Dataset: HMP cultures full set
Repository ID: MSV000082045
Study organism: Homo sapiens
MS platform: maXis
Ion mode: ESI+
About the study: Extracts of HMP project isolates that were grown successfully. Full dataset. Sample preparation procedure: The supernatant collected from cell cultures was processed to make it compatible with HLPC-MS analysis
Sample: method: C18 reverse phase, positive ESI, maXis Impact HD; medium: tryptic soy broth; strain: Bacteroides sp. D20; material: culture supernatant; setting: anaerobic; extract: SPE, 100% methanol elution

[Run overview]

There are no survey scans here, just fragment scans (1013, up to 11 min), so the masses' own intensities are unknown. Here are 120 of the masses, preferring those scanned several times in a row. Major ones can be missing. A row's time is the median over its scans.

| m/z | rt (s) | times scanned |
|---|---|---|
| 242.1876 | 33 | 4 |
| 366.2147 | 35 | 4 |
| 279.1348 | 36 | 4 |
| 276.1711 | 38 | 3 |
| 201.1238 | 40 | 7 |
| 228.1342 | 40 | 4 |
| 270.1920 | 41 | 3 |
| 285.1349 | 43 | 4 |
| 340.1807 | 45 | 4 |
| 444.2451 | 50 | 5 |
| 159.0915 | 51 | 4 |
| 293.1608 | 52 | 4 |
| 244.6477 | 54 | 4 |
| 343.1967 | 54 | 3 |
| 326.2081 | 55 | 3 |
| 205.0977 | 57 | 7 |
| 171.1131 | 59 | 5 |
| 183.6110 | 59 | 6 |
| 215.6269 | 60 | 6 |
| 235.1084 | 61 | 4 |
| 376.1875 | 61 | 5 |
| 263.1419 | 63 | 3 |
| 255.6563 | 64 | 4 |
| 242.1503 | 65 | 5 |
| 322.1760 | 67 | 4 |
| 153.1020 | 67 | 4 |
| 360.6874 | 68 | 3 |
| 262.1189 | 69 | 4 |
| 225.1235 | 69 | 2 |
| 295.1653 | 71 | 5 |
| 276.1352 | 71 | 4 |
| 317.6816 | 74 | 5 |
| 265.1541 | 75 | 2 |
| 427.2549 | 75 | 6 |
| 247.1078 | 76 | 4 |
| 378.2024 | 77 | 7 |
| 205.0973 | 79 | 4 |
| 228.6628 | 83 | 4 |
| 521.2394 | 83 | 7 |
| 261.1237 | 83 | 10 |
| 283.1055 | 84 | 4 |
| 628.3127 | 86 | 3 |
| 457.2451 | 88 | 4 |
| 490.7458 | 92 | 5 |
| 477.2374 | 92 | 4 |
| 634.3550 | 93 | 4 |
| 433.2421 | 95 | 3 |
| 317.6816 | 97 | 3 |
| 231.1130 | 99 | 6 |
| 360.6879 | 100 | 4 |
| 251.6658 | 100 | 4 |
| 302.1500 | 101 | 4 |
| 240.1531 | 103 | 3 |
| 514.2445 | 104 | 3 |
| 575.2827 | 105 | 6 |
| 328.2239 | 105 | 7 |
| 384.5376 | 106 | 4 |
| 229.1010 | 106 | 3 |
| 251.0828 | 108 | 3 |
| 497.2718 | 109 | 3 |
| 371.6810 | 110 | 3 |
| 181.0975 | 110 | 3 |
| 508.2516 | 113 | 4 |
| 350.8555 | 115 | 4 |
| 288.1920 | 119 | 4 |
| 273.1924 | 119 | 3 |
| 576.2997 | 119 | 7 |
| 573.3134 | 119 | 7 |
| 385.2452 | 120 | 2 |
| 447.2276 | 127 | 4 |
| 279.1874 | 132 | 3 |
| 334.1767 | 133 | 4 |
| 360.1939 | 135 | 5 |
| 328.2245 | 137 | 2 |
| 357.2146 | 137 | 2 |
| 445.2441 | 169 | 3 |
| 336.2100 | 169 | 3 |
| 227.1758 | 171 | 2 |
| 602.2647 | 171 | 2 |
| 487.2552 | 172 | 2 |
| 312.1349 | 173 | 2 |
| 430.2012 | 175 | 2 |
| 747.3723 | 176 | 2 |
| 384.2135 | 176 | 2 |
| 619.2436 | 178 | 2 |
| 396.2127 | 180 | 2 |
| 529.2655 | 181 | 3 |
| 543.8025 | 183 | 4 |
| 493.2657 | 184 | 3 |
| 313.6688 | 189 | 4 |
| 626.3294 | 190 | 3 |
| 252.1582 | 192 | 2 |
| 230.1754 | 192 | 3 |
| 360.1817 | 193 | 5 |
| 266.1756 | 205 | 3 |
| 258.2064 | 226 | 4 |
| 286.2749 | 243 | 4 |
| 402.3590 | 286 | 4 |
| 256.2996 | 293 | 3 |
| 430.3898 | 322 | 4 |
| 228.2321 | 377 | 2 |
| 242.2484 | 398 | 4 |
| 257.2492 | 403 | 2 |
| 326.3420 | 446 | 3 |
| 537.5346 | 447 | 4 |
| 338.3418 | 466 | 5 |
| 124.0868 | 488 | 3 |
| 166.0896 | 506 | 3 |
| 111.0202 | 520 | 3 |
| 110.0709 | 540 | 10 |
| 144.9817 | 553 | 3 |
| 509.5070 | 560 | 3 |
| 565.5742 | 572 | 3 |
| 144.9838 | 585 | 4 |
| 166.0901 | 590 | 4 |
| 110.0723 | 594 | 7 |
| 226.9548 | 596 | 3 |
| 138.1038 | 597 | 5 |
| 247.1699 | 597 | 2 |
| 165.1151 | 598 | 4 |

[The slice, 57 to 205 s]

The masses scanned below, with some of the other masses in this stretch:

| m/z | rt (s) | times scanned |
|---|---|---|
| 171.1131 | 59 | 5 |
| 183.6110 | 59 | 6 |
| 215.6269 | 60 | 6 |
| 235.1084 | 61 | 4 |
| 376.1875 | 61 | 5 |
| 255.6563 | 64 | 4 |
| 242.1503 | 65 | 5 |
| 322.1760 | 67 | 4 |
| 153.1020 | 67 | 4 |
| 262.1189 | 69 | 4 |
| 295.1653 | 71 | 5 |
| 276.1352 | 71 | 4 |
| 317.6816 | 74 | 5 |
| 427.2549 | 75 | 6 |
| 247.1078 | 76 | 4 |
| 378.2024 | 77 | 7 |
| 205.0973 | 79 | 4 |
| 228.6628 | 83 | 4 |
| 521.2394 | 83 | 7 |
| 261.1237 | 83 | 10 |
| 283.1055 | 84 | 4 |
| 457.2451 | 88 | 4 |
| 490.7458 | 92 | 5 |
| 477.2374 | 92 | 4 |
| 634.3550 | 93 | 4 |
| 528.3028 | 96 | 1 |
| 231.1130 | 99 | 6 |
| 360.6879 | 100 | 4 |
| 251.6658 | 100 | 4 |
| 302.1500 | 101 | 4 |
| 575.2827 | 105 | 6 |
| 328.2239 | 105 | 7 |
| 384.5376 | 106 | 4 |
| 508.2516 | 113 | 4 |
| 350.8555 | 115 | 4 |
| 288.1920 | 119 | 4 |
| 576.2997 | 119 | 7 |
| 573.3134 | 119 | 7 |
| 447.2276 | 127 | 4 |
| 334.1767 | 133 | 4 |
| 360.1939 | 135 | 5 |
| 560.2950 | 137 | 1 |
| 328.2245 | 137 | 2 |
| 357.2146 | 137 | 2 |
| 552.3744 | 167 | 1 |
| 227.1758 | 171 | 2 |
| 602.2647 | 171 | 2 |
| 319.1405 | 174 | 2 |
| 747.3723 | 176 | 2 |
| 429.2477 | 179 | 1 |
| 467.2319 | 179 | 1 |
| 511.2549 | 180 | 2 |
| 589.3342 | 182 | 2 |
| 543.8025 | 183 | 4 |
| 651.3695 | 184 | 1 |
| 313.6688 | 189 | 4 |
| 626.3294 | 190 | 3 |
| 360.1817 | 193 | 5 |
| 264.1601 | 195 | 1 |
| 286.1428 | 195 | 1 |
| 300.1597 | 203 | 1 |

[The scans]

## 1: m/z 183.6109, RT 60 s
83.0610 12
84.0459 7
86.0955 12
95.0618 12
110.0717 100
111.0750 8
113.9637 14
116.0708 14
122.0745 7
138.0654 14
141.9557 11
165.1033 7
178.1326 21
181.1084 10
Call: Formula: undetermined. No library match.

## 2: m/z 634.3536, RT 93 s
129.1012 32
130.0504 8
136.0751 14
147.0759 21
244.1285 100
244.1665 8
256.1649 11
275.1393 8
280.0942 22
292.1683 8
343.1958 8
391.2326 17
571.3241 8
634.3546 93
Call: Ion C30H48N7O8+, likely [M+H]+ of C30H47N7O8; structure open. Likely class: Carboxylic acids and derivatives.
Candidates for C30H47N7O8 [M+H]+, with the chance of each:
- CC(C)C(NC(=O)C(CCCCN)NC(=O)C(N)Cc1ccc(O)cc1)C(=O)N1CCCC1C(=O)NC(CCC(N)=O)C(=O)O (in silico): 0.21
- CC(C)C(NC(=O)C(Cc1ccc(O)cc1)NC(=O)C(N)CCCCN)C(=O)N1CCCC1C(=O)NC(CCC(N)=O)C(=O)O (in silico): 0.04
- none of these: 0.75
Peak formulas, by exact mass:
- 634.3546 precursor
- 571.3241 C29H43N6O6+ (loss of CH5NO2)
- 343.1958 C15H27N4O5+
- 292.1683 C20H22NO+
- 275.1393 C15H19N2O3+
- 256.1649 C12H22N3O3+
- 147.0759 C5H11N2O3+
- 136.0751 C8H10NO+
- 130.0504 C5H8NO3+
- 129.1012 C6H13N2O+

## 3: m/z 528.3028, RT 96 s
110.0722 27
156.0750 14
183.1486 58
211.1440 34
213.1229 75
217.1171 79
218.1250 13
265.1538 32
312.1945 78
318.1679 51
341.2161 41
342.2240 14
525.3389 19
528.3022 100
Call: Ion C24H42N5O8+, likely [M+H]+ of C24H41N5O8; structure open.
Peak formulas, by exact mass:
- 528.3022 precursor
- 342.2240 C13H32N3O7+
- 312.1945 C17H28O5+•
- 265.1538 C14H21N2O3+
- 218.1250 C7H16N5O3+
- 217.1171 C9H17N2O4+
- 213.1229 C10H17N2O3+
- 211.1440 C11H19N2O2+
- 183.1486 C10H19N2O+

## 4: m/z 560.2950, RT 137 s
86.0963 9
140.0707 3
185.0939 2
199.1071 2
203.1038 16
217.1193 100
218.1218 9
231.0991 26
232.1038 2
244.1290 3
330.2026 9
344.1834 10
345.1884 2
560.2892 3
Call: Ion C24H42N5O10+, likely [M+H]+ of C24H41N5O10; structure open. Likely class: Polypeptides.
Candidates for C24H41N5O10 [M+H]+, with the chance of each:
- CCC(C)C(NC(=O)C(CCC(=O)O)NC(=O)C(N)C(C)O)C(=O)N1CCCC1C(=O)NC(C(=O)O)C(C)O (in silico): 0.12
- CC(C)CC(NC(=O)C(CCC(=O)O)NC(=O)C(N)C(C)O)C(=O)N1CCCC1C(=O)NC(C(=O)O)C(C)O (in silico): 0.07
- none of these: 0.81
Peak formulas, by exact mass:
- 344.1834 C15H26N3O6+
- 330.2026 C15H28N3O5+
- 231.0991 C12H13N3O2+•
- 217.1193 C9H17N2O4+
- 203.1038 C8H15N2O4+
- 86.0963 C5H12N+

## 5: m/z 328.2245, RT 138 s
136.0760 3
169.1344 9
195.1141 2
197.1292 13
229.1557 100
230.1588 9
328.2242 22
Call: Ion C16H30N3O4+, likely [M+H]+ of C16H29N3O4; structure open. Likely class: Carboxylic acids and derivatives.
Candidates for C16H29N3O4 [M+H]+, with the chance of each:
- Diprotin B, CC(C)CC(NC(=O)C1CCCN1C(=O)C(N)C(C)C)C(=O)O: 0.50
- CCC(C)C(NC(=O)C1CCCN1C(=O)C(N)C(C)C)C(=O)O: 0.31
- none of these: 0.19
Peak formulas, by exact mass:
- 328.2242 precursor
- 229.1557 C11H21N2O3+ (loss of C5H9NO)
- 197.1292 C10H17N2O2+
- 169.1344 C9H17N2O+

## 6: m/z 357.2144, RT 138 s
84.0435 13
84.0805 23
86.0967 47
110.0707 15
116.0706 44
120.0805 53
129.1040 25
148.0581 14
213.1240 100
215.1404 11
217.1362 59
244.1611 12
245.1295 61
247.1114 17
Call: Ion C16H29N4O5+, likely [M+H]+ of C16H28N4O5; structure open.
Peak formulas, by exact mass:
- 245.1295 C14H17N2O2+
- 215.1404 C10H19N2O3+
- 213.1240 C10H17N2O3+
- 120.0805 C8H10N+
- 116.0706 C5H10NO2+
- 110.0707 C5H8N3+
- 86.0967 C5H12N+
- 84.0805 C5H10N+
- 84.0435 C4H6NO+

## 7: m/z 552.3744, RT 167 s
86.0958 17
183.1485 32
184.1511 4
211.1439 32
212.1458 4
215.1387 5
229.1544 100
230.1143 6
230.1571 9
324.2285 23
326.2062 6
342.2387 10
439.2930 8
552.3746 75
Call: Ion C28H50N5O6+, likely [M+H]+ of C28H49N5O6; structure open. Likely class: Carboxylic acids and derivatives.
Candidates for C28H49N5O6 [M+H]+, with the chance of each:
- CC(C)CC(N)C(=O)N1CCCC1C(=O)NC(CC(C)C)C(=O)N1CCCC1C(=O)NC(CC(C)C)C(=O)O: 0.33
- CCC(C)C(N)C(=O)N1CCCC1C(=O)NC(C(=O)N1CCCC1C(=O)NC(C(=O)O)C(C)CC)C(C)CC (in silico): 0.10
- none of these: 0.57
Peak formulas, by exact mass:
- 552.3746 precursor
- 342.2387 C17H32N3O4+
- 326.2062 C16H28N3O4+
- 324.2285 C17H30N3O3+
- 230.1143 C9H16N3O4+
- 229.1544 C11H21N2O3+
- 215.1387 C10H19N2O3+
- 211.1439 C11H19N2O2+
- 183.1485 C10H19N2O+
- 86.0958 C5H12N+

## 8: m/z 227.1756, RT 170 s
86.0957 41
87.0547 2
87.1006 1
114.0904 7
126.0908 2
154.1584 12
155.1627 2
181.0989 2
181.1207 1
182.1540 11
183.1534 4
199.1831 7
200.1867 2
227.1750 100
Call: Ion C12H23N2O2+, likely [M+H]+ of C12H22N2O2; structure open. Likely class: Carboxylic acids and derivatives.
Candidates for C12H22N2O2 [M+H]+, with the chance of each:
- Cyclo(L-leucyl-leucyl), CC(C)CC1NC(=O)C(CC(C)C)NC1=O: 0.51
- Cyclo-(Leu-Ile), CCC(C)C1N=C(O)C(CC(C)C)N=C1O: 0.04
- none of these: 0.45
Peak formulas, by exact mass:
- 227.1750 precursor
- 182.1540 C11H20NO+ (loss of CH3NO)
- 154.1584 C10H20N+ (loss of C2H3NO2)
- 126.0908 C7H12NO+
- 114.0904 C6H12NO+
- 87.0547 C3H7N2O+
- 86.0957 C5H12N+

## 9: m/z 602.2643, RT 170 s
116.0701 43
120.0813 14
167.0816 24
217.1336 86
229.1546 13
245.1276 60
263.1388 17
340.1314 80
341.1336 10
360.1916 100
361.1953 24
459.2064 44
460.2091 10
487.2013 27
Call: Ion C29H40N5O7S+, likely [M+H]+ of C29H39N5O7S; structure open.
Candidates for C29H39N5O7S [M+H]+, with the chance of each:
- CSCCC(NC(=O)C1CCC(=O)N1)C(=O)N1CCCC1C(=O)NC(Cc1ccccc1)C(=O)N1CCCC1C(=O)O (in silico): 0.22
- none of these: 0.78
Peak formulas, by exact mass:
- 487.2013 C24H31N4O5S+
- 340.1314 C15H22N3O4S+
- 263.1388 C14H19N2O3+
- 245.1276 C14H17N2O2+
- 229.1546 C11H21N2O3+
- 217.1336 C13H17N2O+
- 167.0816 C8H11N2O2+
- 120.0813 C8H10N+
- 116.0701 C5H10NO2+

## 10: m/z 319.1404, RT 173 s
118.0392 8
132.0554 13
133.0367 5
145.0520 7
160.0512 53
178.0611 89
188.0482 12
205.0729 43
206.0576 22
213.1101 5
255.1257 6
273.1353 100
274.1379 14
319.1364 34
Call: Ion C15H19N4O4+, likely [M+H]+ of C15H18N4O4; structure open. Likely class: Carboxylic acids and derivatives.
Peak formulas, by exact mass:
- 319.1364 precursor
- 273.1353 C14H17N4O2+ (loss of CH2O2)
- 178.0611 C8H8N3O2+
- 160.0512 C8H6N3O+
- 132.0554 C7H6N3+
- 118.0392 C6H4N3+

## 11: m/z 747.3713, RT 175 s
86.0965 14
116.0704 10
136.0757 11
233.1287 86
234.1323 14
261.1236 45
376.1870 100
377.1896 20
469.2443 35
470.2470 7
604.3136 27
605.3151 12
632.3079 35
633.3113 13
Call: Ion C39H51N6O9+, likely [M+H]+ of C39H50N6O9; structure open. Likely class: Polypeptides.
Candidates for C39H50N6O9 [M+H]+, with the chance of each:
- CC(C)CC(NC(=O)C(Cc1ccccc1)NC(=O)C1CCC(=O)N1)C(=O)N1CCCC1C(=O)NC(Cc1ccc(O)cc1)C(=O)N1CCCC1C(=O)O (in silico): 0.18
- none of these: 0.82
Peak formulas, by exact mass:
- 632.3079 C34H42N5O7+
- 376.1870 C19H26N3O5+
- 261.1236 C14H17N2O3+
- 233.1287 C13H17N2O2+
- 136.0757 C8H10NO+
- 116.0704 C5H10NO2+
- 86.0965 C5H12N+

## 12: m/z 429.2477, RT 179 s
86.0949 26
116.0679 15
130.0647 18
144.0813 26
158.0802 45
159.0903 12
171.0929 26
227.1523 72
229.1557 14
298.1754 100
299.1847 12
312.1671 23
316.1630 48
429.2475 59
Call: Ion C23H33N4O4+, likely [M+H]+ of C23H32N4O4; structure open.
Peak formulas, by exact mass:
- 429.2475 precursor
- 316.1630 C17H22N3O3+
- 299.1847 C17H23N4O+
- 298.1754 C14H24N3O4+
- 227.1523 C15H19N2+
- 159.0903 C10H11N2+
- 158.0802 C7H12NO3+
- 144.0813 C10H10N+
- 130.0647 C9H8N+

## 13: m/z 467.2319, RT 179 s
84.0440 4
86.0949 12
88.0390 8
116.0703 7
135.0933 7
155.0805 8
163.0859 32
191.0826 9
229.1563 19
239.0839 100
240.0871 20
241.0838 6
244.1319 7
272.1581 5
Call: By mass alone: 116.0703 C5H10NO2+, 88.0390 C3H6NO2+. Formula: undetermined. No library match.

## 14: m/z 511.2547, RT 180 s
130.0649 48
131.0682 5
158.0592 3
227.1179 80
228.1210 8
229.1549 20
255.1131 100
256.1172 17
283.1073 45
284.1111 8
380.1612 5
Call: Ion C27H35N4O6+, likely [M+H]+ of C27H34N4O6; structure open.
Peak formulas, by exact mass:
- 283.1073 C16H15N2O3+
- 255.1131 C15H15N2O2+
- 229.1549 C11H21N2O3+
- 227.1179 C14H15N2O+
- 130.0649 C9H8N+

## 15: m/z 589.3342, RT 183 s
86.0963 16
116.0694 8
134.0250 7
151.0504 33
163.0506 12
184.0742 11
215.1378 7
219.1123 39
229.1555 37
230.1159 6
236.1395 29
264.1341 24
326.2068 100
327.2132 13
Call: Ion C29H45N6O7+, likely [M+H]+ of C29H44N6O7; structure open.
Peak formulas, by exact mass:
- 326.2068 C16H28N3O4+
- 264.1341 C13H18N3O3+
- 236.1395 C12H18N3O2+
- 229.1555 C11H21N2O3+
- 219.1123 C12H15N2O2+
- 215.1378 C10H19N2O3+
- 163.0506 C8H7N2O2+
- 151.0504 C7H7N2O2+
- 86.0963 C5H12N+

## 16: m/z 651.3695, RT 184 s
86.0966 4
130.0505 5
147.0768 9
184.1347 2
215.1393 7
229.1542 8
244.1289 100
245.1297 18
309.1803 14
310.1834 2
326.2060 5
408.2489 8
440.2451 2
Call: Ion C31H51N6O9+, likely [M+H]+ of C31H50N6O9; structure open.
Peak formulas, by exact mass:
- 408.2489 C21H34N3O5+
- 326.2060 C16H28N3O4+
- 244.1289 C10H18N3O4+
- 229.1542 C11H21N2O3+
- 215.1393 C10H19N2O3+
- 147.0768 C5H11N2O3+
- 130.0505 C5H8NO3+

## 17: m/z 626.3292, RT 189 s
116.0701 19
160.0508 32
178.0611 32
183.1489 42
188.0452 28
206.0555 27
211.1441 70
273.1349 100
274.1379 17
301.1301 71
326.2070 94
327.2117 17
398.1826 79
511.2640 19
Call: Ion C31H44N7O7+, likely [M+H]+ of C31H43N7O7; structure open. Likely class: Carboxylic acids and derivatives.
Peak formulas, by exact mass:
- 511.2640 C26H35N6O5+
- 398.1826 C20H24N5O4+
- 211.1441 C11H19N2O2+
- 206.0555 C9H8N3O3+
- 188.0452 C9H6N3O2+
- 183.1489 C10H19N2O+
- 178.0611 C8H8N3O2+
- 160.0508 C8H6N3O+
- 116.0701 C5H10NO2+

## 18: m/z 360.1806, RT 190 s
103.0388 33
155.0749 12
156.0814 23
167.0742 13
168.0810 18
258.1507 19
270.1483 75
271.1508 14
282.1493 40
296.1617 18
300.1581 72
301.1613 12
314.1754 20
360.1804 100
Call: Ion C20H26NO5+, likely [M+H]+ of C20H25NO5; structure open.
Peak formulas, by exact mass:
- 360.1804 precursor
- 314.1754 C19H24NO3+ (loss of CH2O2)
- 300.1581 C18H22NO3+ (loss of C2H4O2)
- 296.1617 C16H24O5+•
- 282.1493 C18H20NO2+ (loss of C2H6O3)
- 270.1483 C17H20NO2+ (loss of C3H6O3)
- 168.0810 C12H10N+
- 156.0814 C11H10N+
- 103.0388 C4H7O3+

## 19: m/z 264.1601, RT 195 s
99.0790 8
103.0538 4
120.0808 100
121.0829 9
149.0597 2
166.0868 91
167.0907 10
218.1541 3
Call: Putatively Phe-C6:0 (C15H21NO3, [M+H]+): CCCCCC(=O)NC(Cc1ccccc1)C(=O)O A positional isomer or stereoisomer could give the same spectrum.
Peak formulas, by exact mass:
- 218.1541 C14H20NO+ (loss of CH2O2)
- 166.0868 C9H12NO2+ (loss of C6H10O)
- 149.0597 C9H9O2+
- 120.0808 C8H10N+ phenylalanine immonium
- 103.0538 C8H7+

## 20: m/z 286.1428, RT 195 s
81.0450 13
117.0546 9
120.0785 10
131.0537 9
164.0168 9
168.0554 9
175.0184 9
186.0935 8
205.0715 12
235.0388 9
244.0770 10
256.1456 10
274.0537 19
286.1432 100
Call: Elutes with scan 19, and the two masses fit one molecule, C15H21NO3, as [M+H]+ there and [M+Na]+ here. That would make the ion C15H21NNaO3+.

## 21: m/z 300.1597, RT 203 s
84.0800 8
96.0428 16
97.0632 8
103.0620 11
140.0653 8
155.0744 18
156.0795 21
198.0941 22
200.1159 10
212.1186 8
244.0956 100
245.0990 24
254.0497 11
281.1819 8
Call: Precursor loses C4H8 to 244.0956. By mass alone: 84.0800 C5H10N+. Formula: undetermined. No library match.

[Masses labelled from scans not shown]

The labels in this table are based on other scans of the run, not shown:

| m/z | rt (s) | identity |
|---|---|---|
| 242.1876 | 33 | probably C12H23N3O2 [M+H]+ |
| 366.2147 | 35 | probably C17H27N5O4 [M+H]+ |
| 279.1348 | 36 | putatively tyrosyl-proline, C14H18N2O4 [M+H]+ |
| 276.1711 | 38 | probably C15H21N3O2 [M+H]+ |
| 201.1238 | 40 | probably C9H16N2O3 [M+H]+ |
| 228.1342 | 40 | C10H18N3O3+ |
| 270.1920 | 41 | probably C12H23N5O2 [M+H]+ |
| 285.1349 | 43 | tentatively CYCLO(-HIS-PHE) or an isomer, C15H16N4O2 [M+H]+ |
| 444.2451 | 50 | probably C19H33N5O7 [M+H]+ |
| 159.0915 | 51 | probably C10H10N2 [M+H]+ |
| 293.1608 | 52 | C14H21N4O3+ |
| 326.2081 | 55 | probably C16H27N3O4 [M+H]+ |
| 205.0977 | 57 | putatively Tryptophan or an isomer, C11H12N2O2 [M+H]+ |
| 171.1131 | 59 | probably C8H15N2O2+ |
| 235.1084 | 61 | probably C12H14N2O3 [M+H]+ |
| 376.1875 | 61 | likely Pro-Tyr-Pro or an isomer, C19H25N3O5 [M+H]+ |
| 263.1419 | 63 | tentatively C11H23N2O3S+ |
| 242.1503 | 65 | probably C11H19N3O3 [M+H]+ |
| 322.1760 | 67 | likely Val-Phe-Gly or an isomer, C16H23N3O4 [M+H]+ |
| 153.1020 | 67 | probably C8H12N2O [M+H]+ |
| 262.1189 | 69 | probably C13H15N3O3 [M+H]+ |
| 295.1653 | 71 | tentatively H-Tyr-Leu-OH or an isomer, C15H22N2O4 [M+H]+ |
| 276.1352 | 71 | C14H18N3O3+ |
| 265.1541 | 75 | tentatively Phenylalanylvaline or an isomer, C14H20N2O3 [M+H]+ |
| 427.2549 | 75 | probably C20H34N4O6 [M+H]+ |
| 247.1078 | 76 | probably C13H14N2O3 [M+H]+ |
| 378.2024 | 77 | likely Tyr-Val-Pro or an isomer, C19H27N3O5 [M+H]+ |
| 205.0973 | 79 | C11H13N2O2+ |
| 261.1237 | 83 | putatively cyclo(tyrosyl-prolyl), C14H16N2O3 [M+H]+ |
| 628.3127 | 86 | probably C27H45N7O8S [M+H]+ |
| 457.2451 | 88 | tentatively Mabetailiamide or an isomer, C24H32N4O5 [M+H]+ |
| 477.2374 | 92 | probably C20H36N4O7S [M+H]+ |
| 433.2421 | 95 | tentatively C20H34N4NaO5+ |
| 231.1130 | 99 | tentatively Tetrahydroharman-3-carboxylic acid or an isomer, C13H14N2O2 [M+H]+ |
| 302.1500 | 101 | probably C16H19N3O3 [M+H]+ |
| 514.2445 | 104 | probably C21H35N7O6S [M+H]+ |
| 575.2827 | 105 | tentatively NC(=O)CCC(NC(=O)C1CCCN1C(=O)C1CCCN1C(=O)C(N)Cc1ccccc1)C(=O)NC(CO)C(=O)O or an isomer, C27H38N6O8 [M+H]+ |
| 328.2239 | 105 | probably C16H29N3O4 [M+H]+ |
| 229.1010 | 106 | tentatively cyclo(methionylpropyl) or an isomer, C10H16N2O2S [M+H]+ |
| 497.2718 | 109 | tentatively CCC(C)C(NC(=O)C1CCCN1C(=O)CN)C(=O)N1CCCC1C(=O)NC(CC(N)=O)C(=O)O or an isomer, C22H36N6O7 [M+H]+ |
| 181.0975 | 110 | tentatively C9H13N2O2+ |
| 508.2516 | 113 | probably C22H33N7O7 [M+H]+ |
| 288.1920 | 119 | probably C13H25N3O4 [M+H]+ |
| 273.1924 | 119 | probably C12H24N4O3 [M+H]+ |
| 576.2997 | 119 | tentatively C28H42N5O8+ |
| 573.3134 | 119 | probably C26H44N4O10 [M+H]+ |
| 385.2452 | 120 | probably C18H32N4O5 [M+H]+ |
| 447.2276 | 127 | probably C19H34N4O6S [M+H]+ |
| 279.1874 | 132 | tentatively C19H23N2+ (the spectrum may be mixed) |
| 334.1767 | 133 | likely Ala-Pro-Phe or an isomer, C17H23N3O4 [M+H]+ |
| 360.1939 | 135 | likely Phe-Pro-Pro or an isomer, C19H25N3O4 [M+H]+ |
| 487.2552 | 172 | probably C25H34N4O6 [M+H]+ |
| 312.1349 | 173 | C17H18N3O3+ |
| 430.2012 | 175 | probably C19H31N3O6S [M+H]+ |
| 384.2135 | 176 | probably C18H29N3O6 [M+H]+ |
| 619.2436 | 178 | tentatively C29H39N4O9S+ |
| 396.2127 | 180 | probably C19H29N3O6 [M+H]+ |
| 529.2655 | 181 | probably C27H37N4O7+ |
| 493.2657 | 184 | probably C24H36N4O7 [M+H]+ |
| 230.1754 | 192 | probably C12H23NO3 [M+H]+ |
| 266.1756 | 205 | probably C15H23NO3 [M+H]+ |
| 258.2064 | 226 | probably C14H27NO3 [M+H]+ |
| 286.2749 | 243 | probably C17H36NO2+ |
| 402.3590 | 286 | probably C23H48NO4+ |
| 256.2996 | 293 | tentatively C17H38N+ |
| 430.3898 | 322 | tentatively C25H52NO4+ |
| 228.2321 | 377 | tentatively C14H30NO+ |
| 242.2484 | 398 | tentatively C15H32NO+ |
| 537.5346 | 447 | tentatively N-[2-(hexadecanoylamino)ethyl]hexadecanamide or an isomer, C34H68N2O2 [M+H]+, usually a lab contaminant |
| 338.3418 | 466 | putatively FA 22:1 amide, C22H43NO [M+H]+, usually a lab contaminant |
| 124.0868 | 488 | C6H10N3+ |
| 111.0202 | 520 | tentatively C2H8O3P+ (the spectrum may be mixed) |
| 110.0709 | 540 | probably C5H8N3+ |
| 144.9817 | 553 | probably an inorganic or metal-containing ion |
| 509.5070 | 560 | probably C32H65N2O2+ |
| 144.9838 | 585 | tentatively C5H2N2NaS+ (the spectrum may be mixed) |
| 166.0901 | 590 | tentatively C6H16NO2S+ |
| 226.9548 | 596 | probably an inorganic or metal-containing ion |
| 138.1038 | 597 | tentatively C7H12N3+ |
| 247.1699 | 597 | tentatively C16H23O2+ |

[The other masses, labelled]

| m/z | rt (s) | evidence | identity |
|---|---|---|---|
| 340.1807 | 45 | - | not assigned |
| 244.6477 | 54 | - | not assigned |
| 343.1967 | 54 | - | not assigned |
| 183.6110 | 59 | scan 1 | not assigned |
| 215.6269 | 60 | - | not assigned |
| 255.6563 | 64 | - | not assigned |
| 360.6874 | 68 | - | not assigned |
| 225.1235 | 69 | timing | probably [M+H-NH3]+ of the molecule that gives 242.1503 (C11H19N3O3) |
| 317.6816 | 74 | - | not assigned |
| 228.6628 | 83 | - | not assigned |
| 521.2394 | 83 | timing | probably [2M+H]+ of the molecule that gives 261.1237 (putatively cyclo(tyrosyl-prolyl)) |
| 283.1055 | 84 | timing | probably [M+Na]+ of the molecule that gives 261.1237 (putatively cyclo(tyrosyl-prolyl)) |
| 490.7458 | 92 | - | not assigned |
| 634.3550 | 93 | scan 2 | probably C30H47N7O8 [M+H]+ |
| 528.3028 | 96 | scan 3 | probably C24H41N5O8 [M+H]+ |
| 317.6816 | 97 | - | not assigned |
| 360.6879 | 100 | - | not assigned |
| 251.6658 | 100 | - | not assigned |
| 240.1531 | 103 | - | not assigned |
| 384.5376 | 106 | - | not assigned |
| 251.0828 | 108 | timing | probably [M+Na]+ of the molecule that gives 229.1010 (tentatively cyclo(methionylpropyl) or an isomer) |
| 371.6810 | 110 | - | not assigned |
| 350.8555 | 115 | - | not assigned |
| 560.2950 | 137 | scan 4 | probably C24H41N5O10 [M+H]+ |
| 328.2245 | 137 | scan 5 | probably C16H29N3O4 [M+H]+ |
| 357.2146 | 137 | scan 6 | probably C16H28N4O5 [M+H]+ |
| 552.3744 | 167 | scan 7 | probably C28H49N5O6 [M+H]+ |
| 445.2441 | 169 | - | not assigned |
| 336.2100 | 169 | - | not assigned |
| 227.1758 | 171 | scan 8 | probably C12H22N2O2 [M+H]+ |
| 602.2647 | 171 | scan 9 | probably C29H39N5O7S [M+H]+ |
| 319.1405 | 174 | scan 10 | probably C15H18N4O4 [M+H]+ |
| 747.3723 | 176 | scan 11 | probably C39H50N6O9 [M+H]+ |
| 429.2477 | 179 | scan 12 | probably C23H32N4O4 [M+H]+ |
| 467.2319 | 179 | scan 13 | not assigned |
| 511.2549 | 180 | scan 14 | probably C27H34N4O6 [M+H]+ |
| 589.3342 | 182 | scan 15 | probably C29H44N6O7 [M+H]+ |
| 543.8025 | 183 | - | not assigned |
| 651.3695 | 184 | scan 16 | probably C31H50N6O9 [M+H]+ |
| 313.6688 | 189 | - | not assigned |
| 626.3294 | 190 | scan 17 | probably C31H43N7O7 [M+H]+ |
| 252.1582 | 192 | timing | probably [M+Na]+ of the molecule that gives 230.1754 (C12H23NO3) |
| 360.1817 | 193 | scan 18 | probably C20H25NO5 [M+H]+ |
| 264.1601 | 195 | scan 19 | putatively Phe-C6:0, C15H21NO3 [M+H]+ |
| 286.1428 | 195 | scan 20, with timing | probably [M+Na]+ of the molecule that gives 264.1601 (putatively Phe-C6:0) |
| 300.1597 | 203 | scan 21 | not assigned |
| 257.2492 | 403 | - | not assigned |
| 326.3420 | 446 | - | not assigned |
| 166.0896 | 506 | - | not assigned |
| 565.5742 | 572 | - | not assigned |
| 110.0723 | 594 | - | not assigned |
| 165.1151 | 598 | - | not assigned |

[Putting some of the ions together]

- At 65 s, 2 masses probably come from one molecule, C11H19N3O3: 242.1503 [M+H]+ and 225.1235 [M+H-NH3]+.
- At 83 s, 3 masses probably come from one molecule, putatively cyclo(tyrosyl-prolyl) (C14H16N2O3): 261.1237 [M+H]+, 283.1055 [M+Na]+ and 521.2394 [2M+H]+.
- At 106 s, 2 masses probably come from one molecule, tentatively cyclo(methionylpropyl) or an isomer (C10H16N2O2S): 229.1010 [M+H]+ and 251.0828 [M+Na]+.
- At 192 s, 2 masses probably come from one molecule, C12H23NO3: 230.1754 [M+H]+ and 252.1582 [M+Na]+.
- At 195 s, 2 masses probably come from one molecule, putatively Phe-C6:0 (C15H21NO3): 264.1601 [M+H]+ and 286.1428 [M+Na]+.